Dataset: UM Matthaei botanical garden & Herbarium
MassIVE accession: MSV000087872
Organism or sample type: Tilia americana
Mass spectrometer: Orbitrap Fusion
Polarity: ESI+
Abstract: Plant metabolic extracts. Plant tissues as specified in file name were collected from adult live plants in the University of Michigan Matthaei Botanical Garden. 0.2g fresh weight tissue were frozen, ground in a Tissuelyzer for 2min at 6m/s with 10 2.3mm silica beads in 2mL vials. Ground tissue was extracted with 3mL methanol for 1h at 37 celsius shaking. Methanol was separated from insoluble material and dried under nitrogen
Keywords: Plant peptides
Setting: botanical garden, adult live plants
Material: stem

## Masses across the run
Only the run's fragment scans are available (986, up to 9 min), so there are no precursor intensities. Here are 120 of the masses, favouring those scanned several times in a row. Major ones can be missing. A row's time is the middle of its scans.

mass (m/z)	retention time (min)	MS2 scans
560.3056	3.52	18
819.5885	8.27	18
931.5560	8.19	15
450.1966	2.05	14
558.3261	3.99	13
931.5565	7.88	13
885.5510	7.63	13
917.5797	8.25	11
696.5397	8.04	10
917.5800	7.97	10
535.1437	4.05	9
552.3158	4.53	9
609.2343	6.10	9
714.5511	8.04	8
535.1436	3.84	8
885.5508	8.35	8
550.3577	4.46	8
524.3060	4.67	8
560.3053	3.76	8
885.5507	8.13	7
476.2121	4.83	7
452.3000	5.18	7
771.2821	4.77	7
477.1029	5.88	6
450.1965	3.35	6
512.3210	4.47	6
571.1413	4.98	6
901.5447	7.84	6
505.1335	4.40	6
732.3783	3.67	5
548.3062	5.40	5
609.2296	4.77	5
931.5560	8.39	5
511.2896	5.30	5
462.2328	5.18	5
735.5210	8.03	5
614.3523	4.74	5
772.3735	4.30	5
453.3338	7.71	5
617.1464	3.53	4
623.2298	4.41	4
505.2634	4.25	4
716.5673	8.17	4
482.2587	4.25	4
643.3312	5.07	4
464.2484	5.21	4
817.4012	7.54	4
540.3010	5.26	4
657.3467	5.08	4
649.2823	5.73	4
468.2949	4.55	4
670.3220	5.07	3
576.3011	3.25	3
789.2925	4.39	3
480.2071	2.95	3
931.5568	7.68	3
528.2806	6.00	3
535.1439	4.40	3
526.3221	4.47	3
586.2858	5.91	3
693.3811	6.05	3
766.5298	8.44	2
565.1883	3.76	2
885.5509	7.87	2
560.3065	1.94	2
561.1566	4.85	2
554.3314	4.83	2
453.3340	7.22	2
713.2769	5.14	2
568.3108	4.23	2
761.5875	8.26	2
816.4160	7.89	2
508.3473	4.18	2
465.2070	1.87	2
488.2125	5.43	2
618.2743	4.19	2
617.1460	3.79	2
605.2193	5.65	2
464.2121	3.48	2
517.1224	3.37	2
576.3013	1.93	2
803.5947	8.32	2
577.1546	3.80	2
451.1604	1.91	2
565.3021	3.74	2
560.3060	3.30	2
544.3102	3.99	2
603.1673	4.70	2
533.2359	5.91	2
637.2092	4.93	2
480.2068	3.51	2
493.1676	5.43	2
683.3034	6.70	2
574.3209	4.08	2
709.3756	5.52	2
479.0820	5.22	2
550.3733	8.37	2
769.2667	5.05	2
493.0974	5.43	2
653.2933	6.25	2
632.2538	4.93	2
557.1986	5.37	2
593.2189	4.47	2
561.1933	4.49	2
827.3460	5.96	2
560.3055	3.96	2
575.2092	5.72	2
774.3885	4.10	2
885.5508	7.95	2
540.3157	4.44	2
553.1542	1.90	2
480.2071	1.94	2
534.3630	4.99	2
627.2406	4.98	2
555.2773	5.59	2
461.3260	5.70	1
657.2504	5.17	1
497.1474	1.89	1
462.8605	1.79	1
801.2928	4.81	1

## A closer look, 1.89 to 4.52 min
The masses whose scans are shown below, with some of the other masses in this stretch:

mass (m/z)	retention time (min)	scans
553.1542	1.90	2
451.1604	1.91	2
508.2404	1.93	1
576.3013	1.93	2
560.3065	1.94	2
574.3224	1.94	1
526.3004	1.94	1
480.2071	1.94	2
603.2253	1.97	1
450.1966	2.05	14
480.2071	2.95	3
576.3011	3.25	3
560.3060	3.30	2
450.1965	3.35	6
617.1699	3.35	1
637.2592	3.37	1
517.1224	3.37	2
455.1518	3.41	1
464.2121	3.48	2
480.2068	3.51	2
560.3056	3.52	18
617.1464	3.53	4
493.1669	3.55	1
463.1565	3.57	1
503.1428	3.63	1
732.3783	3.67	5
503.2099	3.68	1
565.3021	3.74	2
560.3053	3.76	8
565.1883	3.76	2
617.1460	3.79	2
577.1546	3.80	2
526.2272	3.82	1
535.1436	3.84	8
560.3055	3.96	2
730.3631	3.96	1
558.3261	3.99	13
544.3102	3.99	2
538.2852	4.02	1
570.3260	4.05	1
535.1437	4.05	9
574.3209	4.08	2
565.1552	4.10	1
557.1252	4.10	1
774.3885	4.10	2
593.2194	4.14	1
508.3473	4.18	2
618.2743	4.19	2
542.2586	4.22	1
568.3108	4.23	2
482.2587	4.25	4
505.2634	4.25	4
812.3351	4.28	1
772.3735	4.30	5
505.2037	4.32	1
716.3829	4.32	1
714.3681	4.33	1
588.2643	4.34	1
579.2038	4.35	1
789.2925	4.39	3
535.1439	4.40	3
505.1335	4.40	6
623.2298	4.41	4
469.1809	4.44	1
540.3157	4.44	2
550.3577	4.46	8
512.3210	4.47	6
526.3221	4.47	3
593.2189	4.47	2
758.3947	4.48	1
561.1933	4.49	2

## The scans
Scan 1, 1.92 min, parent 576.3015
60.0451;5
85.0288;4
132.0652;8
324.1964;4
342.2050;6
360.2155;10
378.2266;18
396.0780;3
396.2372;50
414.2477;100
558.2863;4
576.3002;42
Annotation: Likely formula C27H45NO12 ([M+H]+, ion C27H46NO12+). Estimated probability 0.89.
Fragment ions:
576.3002 C27H46NO12+ precursor
414.2477 C21H36NO7+ (C6H10O5 lost)
396.2372 C21H34NO6+ (C6H12O6 lost)
378.2266 C21H32NO5+ (C6H14O7 lost)
132.0652 C5H10NO3+
85.0288 C4H5O2+
60.0451 C2H6NO+
Candidates for C27H45NO12 [M+H]+, with the chance of each:
9% OCC1NC(C(O)C(O)CCCCCCC(O)C(O)c2ccccc2)C(OC2OC(CO)C(O)C(O)C2O)C1O
4% OCC1NC(C(O)CCCCCCC(O)C(O)Cc2ccc(O)cc2)C(OC2OC(CO)C(O)C(O)C2O)C1O (in silico)
87% other

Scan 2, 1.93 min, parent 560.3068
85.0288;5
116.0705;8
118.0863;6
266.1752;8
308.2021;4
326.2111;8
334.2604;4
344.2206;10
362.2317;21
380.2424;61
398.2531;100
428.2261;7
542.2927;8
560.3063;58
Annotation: Likely formula C27H45NO11 ([M+H]+, ion C27H46NO11+). Estimated probability 0.95.
Fragment ions:
560.3063 C27H46NO11+ precursor
428.2261 C21H34NO8+ (C6H12O3 lost)
398.2531 C21H36NO6+ (C6H10O5 lost)
380.2424 C21H34NO5+ (C6H12O6 lost)
362.2317 C21H32NO4+ (C6H14O7 lost)
266.1752 C15H24NO3+
118.0863 C5H12NO2+
116.0705 C5H10NO2+
85.0288 C4H5O2+
Candidates for C27H45NO11 [M+H]+, with the chance of each:
7% OCC1NC(C(O)CCCCCCC(O)C(O)Cc2ccccc2)C(OC2OC(CO)C(O)C(O)C2O)C1O (in silico)
4% OCC1NC(C(O)CCCCCCC(O)C(O)Cc2ccccc2)C(O)C1OC1OC(CO)C(O)C(O)C1O (in silico)
89% other

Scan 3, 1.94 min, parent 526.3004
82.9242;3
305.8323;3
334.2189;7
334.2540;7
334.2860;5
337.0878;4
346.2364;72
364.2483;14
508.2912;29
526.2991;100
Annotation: Ion formula C27H44NO9+; adduct and structure open. Estimated probability 0.97.
Fragment ions:
526.2991 C27H44NO9+ precursor
508.2912 C27H42NO8+ (H2O lost)
364.2483 C21H34NO4+ (C6H10O5 lost)
346.2364 C21H32NO3+ (C6H12O6 lost)
334.2540 C24H32N+

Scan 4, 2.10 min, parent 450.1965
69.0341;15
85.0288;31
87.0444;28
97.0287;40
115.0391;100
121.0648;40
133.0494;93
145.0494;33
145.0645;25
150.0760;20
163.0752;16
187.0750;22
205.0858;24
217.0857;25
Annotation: Ion formula C19H32NO11+; adduct and structure open. Estimated probability 1.00. Class: Phenols.
Fragment ions:
217.0857 C13H13O3+
205.0858 C12H13O3+
187.0750 C12H11O2+
163.0752 C10H11O2+
150.0760 C5H12NO4+
145.0645 C10H9O+
145.0494 C6H9O4+
133.0494 C5H9O4+
121.0648 C8H9O+
115.0391 C5H7O3+
97.0287 C5H5O2+
87.0444 C4H7O2+
85.0288 C4H5O2+
69.0341 C4H5O+

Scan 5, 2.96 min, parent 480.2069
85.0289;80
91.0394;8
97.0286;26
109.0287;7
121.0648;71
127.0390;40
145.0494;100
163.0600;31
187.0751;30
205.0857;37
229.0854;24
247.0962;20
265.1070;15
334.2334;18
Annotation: Tentatively OCC1OC(OCCc2ccc(OC3OC(CO)C(O)C(O)C3O)cc2)C(O)C(O)C1O or a related isomer (C20H30O12, [M+NH4]+). Estimated probability 0.50.
Fragment ions:
247.0962 C14H15O4+
229.0854 C14H13O3+
205.0857 C12H13O3+
187.0751 C12H11O2+
163.0600 C6H11O5+
145.0494 C6H9O4+
127.0390 C6H7O3+
121.0648 C8H9O+
109.0287 C6H5O2+
97.0286 C5H5O2+
91.0394 C3H7O3+
85.0289 C4H5O2+

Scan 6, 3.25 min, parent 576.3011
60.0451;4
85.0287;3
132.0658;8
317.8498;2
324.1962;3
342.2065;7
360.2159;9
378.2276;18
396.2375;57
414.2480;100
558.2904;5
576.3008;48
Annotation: Likely formula C27H45NO12 ([M+H]+, ion C27H46NO12+). Estimated probability 0.89.
Fragment ions:
576.3008 C27H46NO12+ precursor
558.2904 C27H44NO11+ (H2O lost)
414.2480 C21H36NO7+ (C6H10O5 lost)
396.2375 C21H34NO6+ (C6H12O6 lost)
378.2276 C21H32NO5+ (C6H14O7 lost)
132.0658 C5H10NO3+
Candidates for C27H45NO12 [M+H]+, with the chance of each:
10% OCC1NC(C(O)C(O)CCCCCCC(O)C(O)c2ccccc2)C(OC2OC(CO)C(O)C(O)C2O)C1O
4% OCC1NC(C(O)CCCCCCC(O)C(O)Cc2ccc(O)cc2)C(OC2OC(CO)C(O)C(O)C2O)C1O (in silico)
86% other

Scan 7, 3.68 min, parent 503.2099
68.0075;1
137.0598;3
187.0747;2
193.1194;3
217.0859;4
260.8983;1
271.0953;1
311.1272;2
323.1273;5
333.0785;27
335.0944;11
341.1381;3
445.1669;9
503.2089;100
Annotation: Best ion formula, uncertain: C21H36NaO12+. Estimated probability 0.79.
Fragment ions:
503.2089 C21H36NaO12+ precursor
445.1669 C18H30NaO11+ (C3H6O lost)
335.0944 C11H20NaO10+ (C10H16O2 lost)
333.0785 C11H18NaO10+ (C10H18O2 lost)
217.0859 C13H13O3+
193.1194 C10H18NaO2+
187.0747 C12H11O2+
137.0598 C8H9O2+

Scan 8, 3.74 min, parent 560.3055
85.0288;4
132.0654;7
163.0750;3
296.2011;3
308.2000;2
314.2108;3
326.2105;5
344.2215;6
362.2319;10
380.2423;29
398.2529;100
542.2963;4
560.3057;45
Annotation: Likely formula C27H45NO11 ([M+H]+, ion C27H46NO11+). Estimated probability 0.97.
Fragment ions:
560.3057 C27H46NO11+ precursor
398.2529 C21H36NO6+ (C6H10O5 lost)
380.2423 C21H34NO5+ (C6H12O6 lost)
362.2319 C21H32NO4+ (C6H14O7 lost)
132.0654 C5H10NO3+
85.0288 C4H5O2+
Candidates for C27H45NO11 [M+H]+, with the chance of each:
7% OCC1NC(C(O)CCCCCCC(O)C(O)Cc2ccccc2)C(OC2OC(CO)C(O)C(O)C2O)C1O (in silico)
4% OCC1NC(C(O)CCCCCCC(O)C(O)Cc2ccccc2)C(O)C1OC1OC(CO)C(O)C(O)C1O (in silico)
89% other

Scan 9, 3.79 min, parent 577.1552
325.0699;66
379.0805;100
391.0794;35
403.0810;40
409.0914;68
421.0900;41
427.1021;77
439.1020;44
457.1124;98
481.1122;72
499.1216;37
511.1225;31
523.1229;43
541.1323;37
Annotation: Level 3: related to the [M+H]+ ion of 5,7-dihydroxy-3-(4-hydroxyphenyl)-6,8-bis[3,4,5-trihydroxy-6-(hydroxymethyl)oxan-2-yl]chromen-4-one, O=c1c(-c2ccc(O)cc2)coc2c(C3OC(CO)C(O)C(O)C3O)c(O)c(C3OC(CO)C(O)C(O)C3O)c(O)c12, with -H2O (-18.0106 Da). (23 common, 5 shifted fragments) Ion formula C27H29O14+. The scaffold is a hypothesis.
Fragment ions:
541.1323 C27H25O12+ (2 H2O lost)
523.1229 C27H23O11+ (3 H2O lost)
511.1225 C26H23O11+
499.1216 C25H23O11+ (C2H6O3 lost)
481.1122 C25H21O10+
457.1124 C23H21O10+ (C4H8O4 lost)
439.1020 C23H19O9+ (C4H10O5 lost)
427.1021 C22H19O9+ (C5H10O5 lost)
409.0914 C22H17O8+ (C5H12O6 lost)
379.0805 C21H15O7+ (C6H14O7 lost)
325.0699 C18H13O6+

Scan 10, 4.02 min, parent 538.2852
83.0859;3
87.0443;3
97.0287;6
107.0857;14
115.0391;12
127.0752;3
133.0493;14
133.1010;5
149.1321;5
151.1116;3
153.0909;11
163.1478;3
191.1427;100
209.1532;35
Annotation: C24H40O12, [M+NH4]+, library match (level 2). SMILES C1(O)COC(OCC2OC(OC(C)C=CC3(O)C(C)CC(=O)CC3(C)C)C(O)C(O)C2O)C(O)C1O Regioisomers cannot be ruled out by MS2.
Fragment ions:
209.1532 C13H21O2+
191.1427 C13H19O+
153.0909 C9H13O2+
149.1321 C11H17+
133.0493 C5H9O4+
127.0752 C7H11O2+
115.0391 C5H7O3+
107.0857 C8H11+
97.0287 C5H5O2+

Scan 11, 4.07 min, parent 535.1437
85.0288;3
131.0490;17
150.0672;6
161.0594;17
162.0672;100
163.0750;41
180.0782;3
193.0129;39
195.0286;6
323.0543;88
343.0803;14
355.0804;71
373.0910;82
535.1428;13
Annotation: Likely formula C25H26O13 ([M+H]+, ion C25H27O13+). Estimated probability 0.99. Class: Coumarinolignans.
Fragment ions:
535.1428 C25H27O13+ precursor
373.0910 C19H17O8+ (C6H10O5 lost)
355.0804 C19H15O7+ (C6H12O6 lost)
343.0803 C18H15O7+ (C7H12O6 lost)
323.0543 C18H11O6+
195.0286 C9H7O5+
193.0129 C9H5O5+
163.0750 C10H11O2+
162.0672 C10H10O2+•
161.0594 C10H9O2+
131.0490 C9H7O+

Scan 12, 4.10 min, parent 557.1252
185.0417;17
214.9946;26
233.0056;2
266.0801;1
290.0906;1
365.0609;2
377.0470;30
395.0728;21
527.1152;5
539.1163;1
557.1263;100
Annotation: Comes out with scan 11, and together they fit one molecule, C25H26O13, as [M+H]+ there and [M+Na]+ here. That would make the ion C25H26NaO13+.
Fragment ions:
557.1263 C25H26NaO13+ precursor
527.1152 C24H24NaO12+ (CH2O lost)
395.0728 C19H16NaO8+ (C6H10O5 lost)
377.0470 C15H14NaO10+ (C10H12O3 lost)
233.0056 C9H6NaO6+
185.0417 C6H10NaO5+

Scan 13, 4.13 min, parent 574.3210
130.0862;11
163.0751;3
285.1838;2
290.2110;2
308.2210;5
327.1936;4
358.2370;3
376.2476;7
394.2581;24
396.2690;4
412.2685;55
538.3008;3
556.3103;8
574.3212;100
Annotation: Best ion formula, uncertain: C28H48NO11+. Estimated probability 0.58.
Fragment ions:
574.3212 C28H48NO11+ precursor
556.3103 C28H46NO10+ (H2O lost)
538.3008 C28H44NO9+ (2 H2O lost)
412.2685 C22H38NO6+ (C6H10O5 lost)
394.2581 C22H36NO5+ (C6H12O6 lost)
376.2476 C22H34NO4+ (C6H14O7 lost)
308.2210 C18H30NO3+
290.2110 C18H28NO2+
285.1838 C19H25O2+
163.0751 C10H11O2+
130.0862 C6H12NO2+

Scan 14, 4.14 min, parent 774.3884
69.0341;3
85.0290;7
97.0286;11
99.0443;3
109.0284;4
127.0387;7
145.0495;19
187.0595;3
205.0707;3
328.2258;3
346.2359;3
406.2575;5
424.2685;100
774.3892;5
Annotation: Best ion formula, uncertain: C37H60NO16+. Estimated probability 0.58.
Fragment ions:
774.3892 C37H60NO16+ precursor
424.2685 C23H38NO6+
406.2575 C23H36NO5+
145.0495 C6H9O4+
127.0387 C6H7O3+
97.0286 C5H5O2+
85.0290 C4H5O2+

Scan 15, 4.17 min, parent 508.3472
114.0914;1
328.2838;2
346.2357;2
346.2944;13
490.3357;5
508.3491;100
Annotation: Likely formula C25H49NO9 ([M+H]+, ion C25H50NO9+). Estimated probability 0.73.
Fragment ions:
508.3491 C25H50NO9+ precursor
490.3357 C25H48NO8+ (H2O lost)
346.2944 C19H40NO4+ (C6H10O5 lost)
328.2838 C19H38NO3+ (C6H12O6 lost)
114.0914 C6H12NO+
Candidates for C25H49NO9 [M+H]+, with the chance of each:
13% CCCCCCCCCCCCCCC(O)C(O)C(COC1OC(CO)C(O)C(O)C1O)NC=O
87% other

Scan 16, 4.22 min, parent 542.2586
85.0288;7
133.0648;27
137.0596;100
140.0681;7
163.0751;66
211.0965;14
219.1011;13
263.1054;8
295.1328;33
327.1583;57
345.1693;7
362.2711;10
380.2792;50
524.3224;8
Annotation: Ion formula C26H40NO11+; adduct and structure open. Estimated probability 1.00. Class: Lignan glycosides.
Fragment ions:
380.2792 C22H38NO4+ (C4H2O7 lost)
345.1693 C20H25O5+ (C6H15NO6 lost)
295.1328 C19H19O3+
263.1054 C18H15O2+
219.1011 C13H15O3+
211.0965 C11H15O4+
163.0751 C10H11O2+
137.0596 C8H9O2+
133.0648 C9H9O+
85.0288 C4H5O2+

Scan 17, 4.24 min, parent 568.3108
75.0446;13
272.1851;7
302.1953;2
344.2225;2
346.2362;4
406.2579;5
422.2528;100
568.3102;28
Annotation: Best ion formula, uncertain: C29H46NO10+. Estimated probability 0.85.
Fragment ions:
568.3102 C29H46NO10+ precursor
422.2528 C23H36NO6+ (C6H10O4 lost)
406.2579 C23H36NO5+ (C6H10O5 lost)
272.1851 C14H26NO4+
75.0446 C3H7O2+

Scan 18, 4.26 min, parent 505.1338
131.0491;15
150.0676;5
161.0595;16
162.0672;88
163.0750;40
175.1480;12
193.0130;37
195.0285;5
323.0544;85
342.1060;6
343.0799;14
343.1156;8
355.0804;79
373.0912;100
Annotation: Likely formula C24H24O12 ([M+H]+, ion C24H25O12+). Estimated probability 0.97.
Fragment ions:
373.0912 C19H17O8+ (C5H8O4 lost)
355.0804 C19H15O7+ (C5H10O5 lost)
343.1156 C19H19O6+ (C5H6O6 lost)
343.0799 C18H15O7+ (C6H10O5 lost)
323.0544 C18H11O6+ (C6H14O6 lost)
195.0285 C9H7O5+
193.0130 C9H5O5+
175.1480 C13H19+
163.0750 C10H11O2+
162.0672 C10H10O2+•
161.0595 C10H9O2+
131.0491 C9H7O+

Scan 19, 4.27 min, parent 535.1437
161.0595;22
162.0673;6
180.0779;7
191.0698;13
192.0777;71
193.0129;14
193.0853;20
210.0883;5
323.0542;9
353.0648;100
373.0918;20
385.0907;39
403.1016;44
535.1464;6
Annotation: Likely formula C25H26O13 ([M+H]+, ion C25H27O13+). Estimated probability 0.99.
Fragment ions:
535.1464 C25H27O13+ precursor
403.1016 C20H19O9+ (C5H8O4 lost)
385.0907 C20H17O8+ (C5H10O5 lost)
373.0918 C19H17O8+ (C6H10O5 lost)
353.0648 C19H13O7+ (C6H14O6 lost)
323.0542 C18H11O6+
193.0853 C11H13O3+
193.0129 C9H5O5+
192.0777 C11H12O3+•
191.0698 C11H11O3+
161.0595 C10H9O2+

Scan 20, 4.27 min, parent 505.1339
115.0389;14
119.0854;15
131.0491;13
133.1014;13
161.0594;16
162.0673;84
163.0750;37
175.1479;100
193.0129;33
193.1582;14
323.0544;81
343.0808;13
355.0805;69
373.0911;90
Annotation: Likely formula C24H24O12 ([M+H]+, ion C24H25O12+). Estimated probability 0.96.
Fragment ions:
373.0911 C19H17O8+ (C5H8O4 lost)
355.0805 C19H15O7+ (C5H10O5 lost)
343.0808 C18H15O7+ (C6H10O5 lost)
323.0544 C18H11O6+ (C6H14O6 lost)
193.0129 C9H5O5+
175.1479 C13H19+
163.0750 C10H11O2+
162.0673 C10H10O2+•
161.0594 C10H9O2+
133.1014 C10H13+
131.0491 C9H7O+
119.0854 C9H11+
115.0389 C5H7O3+

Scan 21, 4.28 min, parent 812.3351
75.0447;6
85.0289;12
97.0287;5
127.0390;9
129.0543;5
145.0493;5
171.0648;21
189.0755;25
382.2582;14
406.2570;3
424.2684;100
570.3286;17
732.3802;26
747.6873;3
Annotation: Mass differences fit SO3 to 732.3802. Fragments with one fitting formula: 127.0390 C6H7O3+, 85.0289 C4H5O2+, 75.0447 C3H7O2+. Formula: undetermined. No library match.

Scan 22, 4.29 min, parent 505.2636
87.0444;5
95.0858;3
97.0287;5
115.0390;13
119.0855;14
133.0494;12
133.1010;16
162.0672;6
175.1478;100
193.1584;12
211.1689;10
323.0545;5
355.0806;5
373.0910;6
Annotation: Ion formula C24H41O11+; adduct and structure open. Estimated probability 0.98.
Fragment ions:
211.1689 C13H23O2+
193.1584 C13H21O+
175.1478 C13H19+
133.1010 C10H13+
133.0494 C5H9O4+
119.0855 C9H11+
115.0390 C5H7O3+
97.0287 C5H5O2+
87.0444 C4H7O2+

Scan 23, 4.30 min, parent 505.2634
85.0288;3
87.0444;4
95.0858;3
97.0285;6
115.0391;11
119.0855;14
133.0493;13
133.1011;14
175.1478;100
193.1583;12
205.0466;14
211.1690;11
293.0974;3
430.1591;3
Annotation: Ion formula C24H41O11+; adduct and structure open. Estimated probability 0.98.
Fragment ions:
211.1690 C13H23O2+
193.1583 C13H21O+
175.1478 C13H19+
133.1011 C10H13+
133.0493 C5H9O4+
119.0855 C9H11+
115.0391 C5H7O3+
97.0285 C5H5O2+

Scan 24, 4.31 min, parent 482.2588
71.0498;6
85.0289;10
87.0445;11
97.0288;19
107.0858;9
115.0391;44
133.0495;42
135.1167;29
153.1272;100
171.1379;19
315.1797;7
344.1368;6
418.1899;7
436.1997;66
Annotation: Likely formula C21H36O11 ([M+NH4]+, ion C21H40NO11+). Estimated probability 0.94.
Fragment ions:
315.1797 C16H27O6+ (C5H13NO5 lost)
171.1379 C10H19O2+
153.1272 C10H17O+
135.1167 C10H15+
133.0495 C5H9O4+
115.0391 C5H7O3+
107.0858 C8H11+
97.0288 C5H5O2+
87.0445 C4H7O2+
85.0289 C4H5O2+
71.0498 C4H7O+

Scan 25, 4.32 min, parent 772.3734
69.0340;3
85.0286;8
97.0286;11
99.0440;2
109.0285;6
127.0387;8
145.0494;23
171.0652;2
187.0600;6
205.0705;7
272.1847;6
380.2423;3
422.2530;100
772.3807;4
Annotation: Best ion formula, uncertain: C37H58NO16+. Estimated probability 0.65.
Fragment ions:
772.3807 C37H58NO16+ precursor
422.2530 C23H36NO6+
272.1847 C14H26NO4+
205.0705 C8H13O6+
187.0600 C8H11O5+
145.0494 C6H9O4+
127.0387 C6H7O3+
109.0285 C6H5O2+
97.0286 C5H5O2+
85.0286 C4H5O2+

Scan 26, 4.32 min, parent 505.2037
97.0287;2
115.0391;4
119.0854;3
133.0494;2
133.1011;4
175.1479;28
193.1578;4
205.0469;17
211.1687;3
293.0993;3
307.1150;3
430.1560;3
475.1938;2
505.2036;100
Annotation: Likely formula C24H34O10 ([M+Na]+, ion C24H34NaO10+). Estimated probability 0.99.
Fragment ions:
505.2036 C24H34NaO10+ precursor
475.1938 C23H32NaO9+ (CH2O lost)
307.1150 C14H20NaO6+ (C10H14O4 lost)
293.0993 C13H18NaO6+
211.1687 C13H23O2+
205.0469 C9H10NaO4+
193.1578 C13H21O+
175.1479 C13H19+
133.1011 C10H13+
133.0494 C5H9O4+
119.0854 C9H11+
115.0391 C5H7O3+
97.0287 C5H5O2+
Candidates for C24H34O10 [M+Na]+, with the chance of each:
7% COc1cc(C(O)C(CO)Oc2c(OC)cc(CCCO)cc2OC)ccc1OC(CO)CO
3% COc1cc(CCCO)cc(OC(CO)C(O)c2cc(OC)c(OC(CO)CO)c(OC)c2)c1
90% other

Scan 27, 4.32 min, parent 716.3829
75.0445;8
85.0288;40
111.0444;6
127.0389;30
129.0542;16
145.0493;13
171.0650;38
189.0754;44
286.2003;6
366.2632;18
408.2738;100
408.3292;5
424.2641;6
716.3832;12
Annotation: Best ion formula, uncertain: C35H58NO14+. Estimated probability 0.58.
Fragment ions:
716.3832 C35H58NO14+ precursor
408.2738 C23H38NO5+
366.2632 C21H36NO4+
286.2003 C15H28NO4+
189.0754 C8H13O5+
171.0650 C8H11O4+
145.0493 C6H9O4+
129.0542 C6H9O3+
127.0389 C6H7O3+
111.0444 C6H7O2+
85.0288 C4H5O2+
75.0445 C3H7O2+

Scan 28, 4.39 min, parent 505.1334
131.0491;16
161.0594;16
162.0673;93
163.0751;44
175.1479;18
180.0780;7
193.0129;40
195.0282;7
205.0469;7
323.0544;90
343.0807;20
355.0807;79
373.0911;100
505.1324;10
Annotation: Likely formula C24H24O12 ([M+H]+, ion C24H25O12+). Estimated probability 0.97. Class: Coumarinolignans.
Fragment ions:
505.1324 C24H25O12+ precursor
373.0911 C19H17O8+ (C5H8O4 lost)
355.0807 C19H15O7+ (C5H10O5 lost)
343.0807 C18H15O7+ (C6H10O5 lost)
323.0544 C18H11O6+ (C6H14O6 lost)
195.0282 C9H7O5+
193.0129 C9H5O5+
175.1479 C13H19+
163.0751 C10H11O2+
162.0673 C10H10O2+•
161.0594 C10H9O2+
131.0491 C9H7O+

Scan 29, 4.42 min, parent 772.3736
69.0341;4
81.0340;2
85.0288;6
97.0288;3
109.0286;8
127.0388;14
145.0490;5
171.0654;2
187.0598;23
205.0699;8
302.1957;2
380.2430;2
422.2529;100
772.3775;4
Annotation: Best ion formula, uncertain: C37H58NO16+. Estimated probability 0.65.
Fragment ions:
772.3775 C37H58NO16+ precursor
422.2529 C23H36NO6+
205.0699 C8H13O6+
187.0598 C8H11O5+
145.0490 C6H9O4+
127.0388 C6H7O3+
109.0286 C6H5O2+
85.0288 C4H5O2+

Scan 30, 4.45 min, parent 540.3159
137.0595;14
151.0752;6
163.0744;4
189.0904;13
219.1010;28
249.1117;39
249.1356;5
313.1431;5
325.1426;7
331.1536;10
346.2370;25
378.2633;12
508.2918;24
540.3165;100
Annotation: Best ion formula, uncertain: C28H46NO9+. Estimated probability 0.51.
Fragment ions:
540.3165 C28H46NO9+ precursor
508.2918 C27H42NO8+ (CH4O lost)
378.2633 C22H36NO4+ (C6H10O5 lost)
346.2370 C21H32NO3+ (C7H14O6 lost)
249.1356 C14H19NO3+•
249.1117 C14H17O4+
219.1010 C13H15O3+
189.0904 C12H13O2+
163.0744 C10H11O2+
151.0752 C9H11O2+
137.0595 C8H9O2+

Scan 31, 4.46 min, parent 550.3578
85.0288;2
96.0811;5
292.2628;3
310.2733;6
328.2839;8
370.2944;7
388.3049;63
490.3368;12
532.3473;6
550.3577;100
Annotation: Likely formula C27H51NO10 ([M+H]+, ion C27H52NO10+). Estimated probability 0.97.
Fragment ions:
550.3577 C27H52NO10+ precursor
532.3473 C27H50NO9+ (H2O lost)
490.3368 C25H48NO8+ (C2H4O2 lost)
388.3049 C21H42NO5+ (C6H10O5 lost)
370.2944 C21H40NO4+ (C6H12O6 lost)
328.2839 C19H38NO3+
310.2733 C19H36NO2+
292.2628 C19H34NO+
96.0811 C6H10N+

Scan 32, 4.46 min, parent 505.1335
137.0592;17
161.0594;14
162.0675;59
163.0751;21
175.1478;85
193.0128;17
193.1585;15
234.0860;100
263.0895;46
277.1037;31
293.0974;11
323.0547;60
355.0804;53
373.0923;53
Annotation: Likely formula C24H24O12 ([M+H]+, ion C24H25O12+). Estimated probability 0.93.
Fragment ions:
373.0923 C19H17O8+ (C5H8O4 lost)
355.0804 C19H15O7+ (C5H10O5 lost)
323.0547 C18H11O6+ (C6H14O6 lost)
293.0974 C22H13O+
193.0128 C9H5O5+
175.1478 C13H19+
163.0751 C10H11O2+
162.0675 C10H10O2+•
161.0594 C10H9O2+
137.0592 C8H9O2+

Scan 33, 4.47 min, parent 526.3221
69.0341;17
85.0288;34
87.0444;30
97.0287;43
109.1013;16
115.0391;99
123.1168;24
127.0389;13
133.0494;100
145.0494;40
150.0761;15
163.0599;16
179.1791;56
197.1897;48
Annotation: Tentatively CC(O)CCC1C(C)CC(OC2OC(COC3OCC(O)(CO)C3O)C(O)C(O)C2O)CC1(C)C or a related isomer (C24H44O11, [M+NH4]+). Estimated probability 0.51.
Fragment ions:
197.1897 C13H25O+
179.1791 C13H23+
163.0599 C6H11O5+
150.0761 C5H12NO4+
145.0494 C6H9O4+
133.0494 C5H9O4+
127.0389 C6H7O3+
123.1168 C9H15+
115.0391 C5H7O3+
109.1013 C8H13+
97.0287 C5H5O2+
87.0444 C4H7O2+
85.0288 C4H5O2+
69.0341 C4H5O+

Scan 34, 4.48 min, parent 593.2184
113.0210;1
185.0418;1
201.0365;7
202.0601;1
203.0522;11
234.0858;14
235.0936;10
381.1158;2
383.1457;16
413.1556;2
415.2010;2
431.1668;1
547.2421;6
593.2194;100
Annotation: Tentatively Rourinoside, COc1cc(C(OC2OC(CO)C(O)C(O)C2O)C(CO)Oc2c(OC)cc(CCCO)cc2OC)ccc1O or a related isomer (C27H38O13, [M+Na]+). Estimated probability 0.52.
Fragment ions:
593.2194 C27H38NaO13+ precursor
431.1668 C21H28NaO8+ (C6H10O5 lost)
413.1556 C21H26NaO7+ (C6H12O6 lost)
383.1457 C20H24NaO6+
235.0936 C11H16NaO4+
234.0858 C11H15NaO4+•
203.0522 C6H12NaO6+
201.0365 C6H10NaO6+
185.0418 C6H10NaO5+
113.0210 C3H6NaO3+
Candidates for C27H38O13 [M+Na]+, with the chance of each:
42% Rourinoside, COc1cc(C(OC2OC(CO)C(O)C(O)C2O)C(CO)Oc2c(OC)cc(CCCO)cc2OC)ccc1O
58% other

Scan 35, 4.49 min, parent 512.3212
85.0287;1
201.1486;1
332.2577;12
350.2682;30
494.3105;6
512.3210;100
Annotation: Ion formula C27H46NO8+; adduct and structure open. Estimated probability 1.00.
Fragment ions:
512.3210 C27H46NO8+ precursor
494.3105 C27H44NO7+ (H2O lost)
350.2682 C21H36NO3+ (C6H10O5 lost)
332.2577 C21H34NO2+ (C6H12O6 lost)
85.0287 C4H5O2+

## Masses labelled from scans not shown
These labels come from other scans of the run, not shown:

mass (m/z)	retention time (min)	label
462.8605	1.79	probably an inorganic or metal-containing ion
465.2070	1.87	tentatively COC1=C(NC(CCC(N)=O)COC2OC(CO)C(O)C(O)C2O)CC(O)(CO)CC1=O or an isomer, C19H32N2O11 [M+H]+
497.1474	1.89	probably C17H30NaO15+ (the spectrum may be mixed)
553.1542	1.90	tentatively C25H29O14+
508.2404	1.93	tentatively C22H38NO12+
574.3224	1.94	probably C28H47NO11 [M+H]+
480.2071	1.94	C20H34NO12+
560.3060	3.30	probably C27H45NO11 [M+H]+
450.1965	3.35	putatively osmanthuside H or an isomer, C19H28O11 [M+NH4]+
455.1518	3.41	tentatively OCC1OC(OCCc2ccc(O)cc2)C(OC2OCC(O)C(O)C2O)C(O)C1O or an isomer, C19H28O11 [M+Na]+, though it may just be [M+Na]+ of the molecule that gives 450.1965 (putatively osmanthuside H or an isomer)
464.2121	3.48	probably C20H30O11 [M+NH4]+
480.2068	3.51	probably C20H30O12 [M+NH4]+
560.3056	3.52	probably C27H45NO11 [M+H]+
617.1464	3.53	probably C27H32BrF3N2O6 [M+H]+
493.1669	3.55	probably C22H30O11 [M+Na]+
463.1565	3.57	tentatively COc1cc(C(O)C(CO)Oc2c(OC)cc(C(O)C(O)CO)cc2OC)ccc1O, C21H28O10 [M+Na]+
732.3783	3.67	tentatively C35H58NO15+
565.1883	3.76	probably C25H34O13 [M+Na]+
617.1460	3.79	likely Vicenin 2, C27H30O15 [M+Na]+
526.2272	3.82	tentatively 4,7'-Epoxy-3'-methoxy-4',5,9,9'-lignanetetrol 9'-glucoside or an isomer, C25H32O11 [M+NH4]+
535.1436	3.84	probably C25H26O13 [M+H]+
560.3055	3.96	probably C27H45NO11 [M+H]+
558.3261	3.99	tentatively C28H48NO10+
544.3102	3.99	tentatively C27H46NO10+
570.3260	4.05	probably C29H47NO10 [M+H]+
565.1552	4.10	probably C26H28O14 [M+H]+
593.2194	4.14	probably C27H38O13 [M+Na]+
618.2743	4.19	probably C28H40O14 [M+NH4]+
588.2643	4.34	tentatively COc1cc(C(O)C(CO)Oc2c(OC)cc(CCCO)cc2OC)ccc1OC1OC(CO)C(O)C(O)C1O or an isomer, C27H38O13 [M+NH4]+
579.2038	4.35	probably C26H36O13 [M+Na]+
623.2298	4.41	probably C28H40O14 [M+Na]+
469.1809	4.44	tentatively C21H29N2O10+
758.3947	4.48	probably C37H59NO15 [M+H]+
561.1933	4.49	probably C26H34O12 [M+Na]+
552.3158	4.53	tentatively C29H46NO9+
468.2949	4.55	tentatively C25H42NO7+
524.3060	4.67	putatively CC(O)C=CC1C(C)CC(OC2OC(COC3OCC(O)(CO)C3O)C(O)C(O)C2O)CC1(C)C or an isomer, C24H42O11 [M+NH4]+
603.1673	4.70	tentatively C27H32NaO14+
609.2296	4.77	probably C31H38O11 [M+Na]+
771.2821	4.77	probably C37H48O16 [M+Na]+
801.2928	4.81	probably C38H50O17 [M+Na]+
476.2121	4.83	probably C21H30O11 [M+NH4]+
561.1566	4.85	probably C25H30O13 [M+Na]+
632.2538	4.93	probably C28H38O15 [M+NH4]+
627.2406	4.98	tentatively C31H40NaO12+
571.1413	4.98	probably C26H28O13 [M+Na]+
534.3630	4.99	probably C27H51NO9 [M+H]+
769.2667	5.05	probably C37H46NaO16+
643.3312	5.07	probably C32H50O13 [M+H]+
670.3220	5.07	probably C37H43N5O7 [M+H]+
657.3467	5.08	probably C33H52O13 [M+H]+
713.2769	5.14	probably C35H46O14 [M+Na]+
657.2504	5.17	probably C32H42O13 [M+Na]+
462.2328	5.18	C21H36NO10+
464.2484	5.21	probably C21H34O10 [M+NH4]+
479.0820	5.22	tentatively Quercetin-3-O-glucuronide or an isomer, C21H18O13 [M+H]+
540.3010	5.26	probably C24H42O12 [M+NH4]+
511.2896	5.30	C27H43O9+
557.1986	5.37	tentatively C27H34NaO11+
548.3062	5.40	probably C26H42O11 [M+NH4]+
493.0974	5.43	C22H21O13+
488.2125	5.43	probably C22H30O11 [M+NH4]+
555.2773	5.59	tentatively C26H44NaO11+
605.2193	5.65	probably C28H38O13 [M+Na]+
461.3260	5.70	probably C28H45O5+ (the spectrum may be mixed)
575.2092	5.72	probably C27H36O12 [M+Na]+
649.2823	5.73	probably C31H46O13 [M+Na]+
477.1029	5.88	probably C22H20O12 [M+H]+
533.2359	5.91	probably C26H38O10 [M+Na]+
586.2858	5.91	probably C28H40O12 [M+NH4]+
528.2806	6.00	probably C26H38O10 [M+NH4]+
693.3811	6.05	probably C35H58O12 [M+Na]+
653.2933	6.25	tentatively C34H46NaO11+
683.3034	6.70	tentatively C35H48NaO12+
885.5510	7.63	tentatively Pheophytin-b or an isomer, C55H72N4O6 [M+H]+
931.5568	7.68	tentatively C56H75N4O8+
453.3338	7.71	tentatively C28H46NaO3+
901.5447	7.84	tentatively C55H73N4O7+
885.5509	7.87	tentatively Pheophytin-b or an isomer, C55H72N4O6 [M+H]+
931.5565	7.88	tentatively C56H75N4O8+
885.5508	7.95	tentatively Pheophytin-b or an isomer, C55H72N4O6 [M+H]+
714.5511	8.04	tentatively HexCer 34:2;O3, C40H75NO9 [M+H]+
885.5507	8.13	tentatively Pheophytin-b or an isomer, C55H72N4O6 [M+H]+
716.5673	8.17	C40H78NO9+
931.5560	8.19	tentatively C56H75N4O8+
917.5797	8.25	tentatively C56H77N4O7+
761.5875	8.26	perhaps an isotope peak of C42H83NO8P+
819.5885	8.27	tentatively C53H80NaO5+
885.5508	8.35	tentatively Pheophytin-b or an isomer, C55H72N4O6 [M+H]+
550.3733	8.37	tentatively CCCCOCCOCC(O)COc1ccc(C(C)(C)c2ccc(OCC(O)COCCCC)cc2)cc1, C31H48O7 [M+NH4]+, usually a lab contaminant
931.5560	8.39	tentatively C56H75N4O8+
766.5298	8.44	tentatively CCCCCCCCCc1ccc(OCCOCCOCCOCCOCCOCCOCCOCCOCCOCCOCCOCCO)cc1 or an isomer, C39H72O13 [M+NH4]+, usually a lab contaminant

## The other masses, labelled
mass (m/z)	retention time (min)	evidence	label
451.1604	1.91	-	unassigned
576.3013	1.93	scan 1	probably C27H45NO12 [M+H]+
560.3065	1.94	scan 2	probably C27H45NO11 [M+H]+
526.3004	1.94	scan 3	C27H44NO9+
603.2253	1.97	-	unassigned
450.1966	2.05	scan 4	C19H32NO11+
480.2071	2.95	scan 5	tentatively OCC1OC(OCCc2ccc(OC3OC(CO)C(O)C(O)C3O)cc2)C(O)C(O)C1O or an isomer, C20H30O12 [M+NH4]+
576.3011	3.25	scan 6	probably C27H45NO12 [M+H]+
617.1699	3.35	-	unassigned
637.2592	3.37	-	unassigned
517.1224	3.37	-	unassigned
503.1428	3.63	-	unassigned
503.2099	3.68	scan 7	tentatively C21H36NaO12+
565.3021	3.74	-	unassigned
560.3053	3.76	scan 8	probably C27H45NO11 [M+H]+
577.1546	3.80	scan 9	C27H29O14+
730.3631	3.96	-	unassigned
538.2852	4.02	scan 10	putatively CC(C=CC1(O)C(C)CC(=O)CC1(C)C)OC1OC(COC2OCC(O)C(O)C2O)C(O)C(O)C1O or an isomer, C24H40O12 [M+NH4]+
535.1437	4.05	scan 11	probably C25H26O13 [M+H]+
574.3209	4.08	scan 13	tentatively C28H48NO11+
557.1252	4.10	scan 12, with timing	probably [M+Na]+ of the molecule that gives 535.1437 (C25H26O13)
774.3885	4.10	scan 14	tentatively C37H60NO16+
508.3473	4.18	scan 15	probably C25H49NO9 [M+H]+
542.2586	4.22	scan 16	C26H40NO11+
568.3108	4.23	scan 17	tentatively C29H46NO10+
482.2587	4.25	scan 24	probably C21H36O11 [M+NH4]+
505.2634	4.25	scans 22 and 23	C24H41O11+
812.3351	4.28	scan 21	unassigned
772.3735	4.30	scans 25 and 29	tentatively C37H58NO16+
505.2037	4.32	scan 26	probably C24H34O10 [M+Na]+
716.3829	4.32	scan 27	tentatively C35H58NO14+
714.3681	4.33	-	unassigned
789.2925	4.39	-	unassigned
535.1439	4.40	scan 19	probably C25H26O13 [M+H]+
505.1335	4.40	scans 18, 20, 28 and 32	probably C24H24O12 [M+H]+
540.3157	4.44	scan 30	tentatively C28H46NO9+
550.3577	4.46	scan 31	probably C27H51NO10 [M+H]+
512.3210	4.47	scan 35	C27H46NO8+
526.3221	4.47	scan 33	tentatively CC(O)CCC1C(C)CC(OC2OC(COC3OCC(O)(CO)C3O)C(O)C(O)C2O)CC1(C)C or an isomer, C24H44O11 [M+NH4]+
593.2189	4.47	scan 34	tentatively Rourinoside or an isomer, C27H38O13 [M+Na]+
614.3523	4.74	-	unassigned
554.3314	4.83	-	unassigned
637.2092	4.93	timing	probably [M+Na]+ of the molecule that gives 632.2538 (C28H38O15)
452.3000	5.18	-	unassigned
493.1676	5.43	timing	probably [M+Na]+ of the molecule that gives 488.2125 (C22H30O11)
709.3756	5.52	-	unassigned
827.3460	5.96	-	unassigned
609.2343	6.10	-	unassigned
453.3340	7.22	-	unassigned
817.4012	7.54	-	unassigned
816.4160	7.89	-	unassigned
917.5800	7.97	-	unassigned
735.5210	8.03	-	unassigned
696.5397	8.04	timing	probably [M+H-H2O]+ of the molecule that gives 714.5511 (tentatively HexCer 34:2;O3)
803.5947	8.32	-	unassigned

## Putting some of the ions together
- At 4.05 min, 2 masses probably come from one molecule, C25H26O13: 535.1437 [M+H]+ and 557.1252 [M+Na]+.
- At 4.93 min, 2 masses probably come from one molecule, C28H38O15: 632.2538 [M+NH4]+ and 637.2092 [M+Na]+.
- At 5.43 min, 2 masses probably come from one molecule, C22H30O11: 488.2125 [M+NH4]+ and 493.1676 [M+Na]+.
- At 8.04 min, 2 masses probably come from one molecule, tentatively HexCer 34:2;O3 (C40H75NO9): 714.5511 [M+H]+ and 696.5397 [M+H-H2O]+.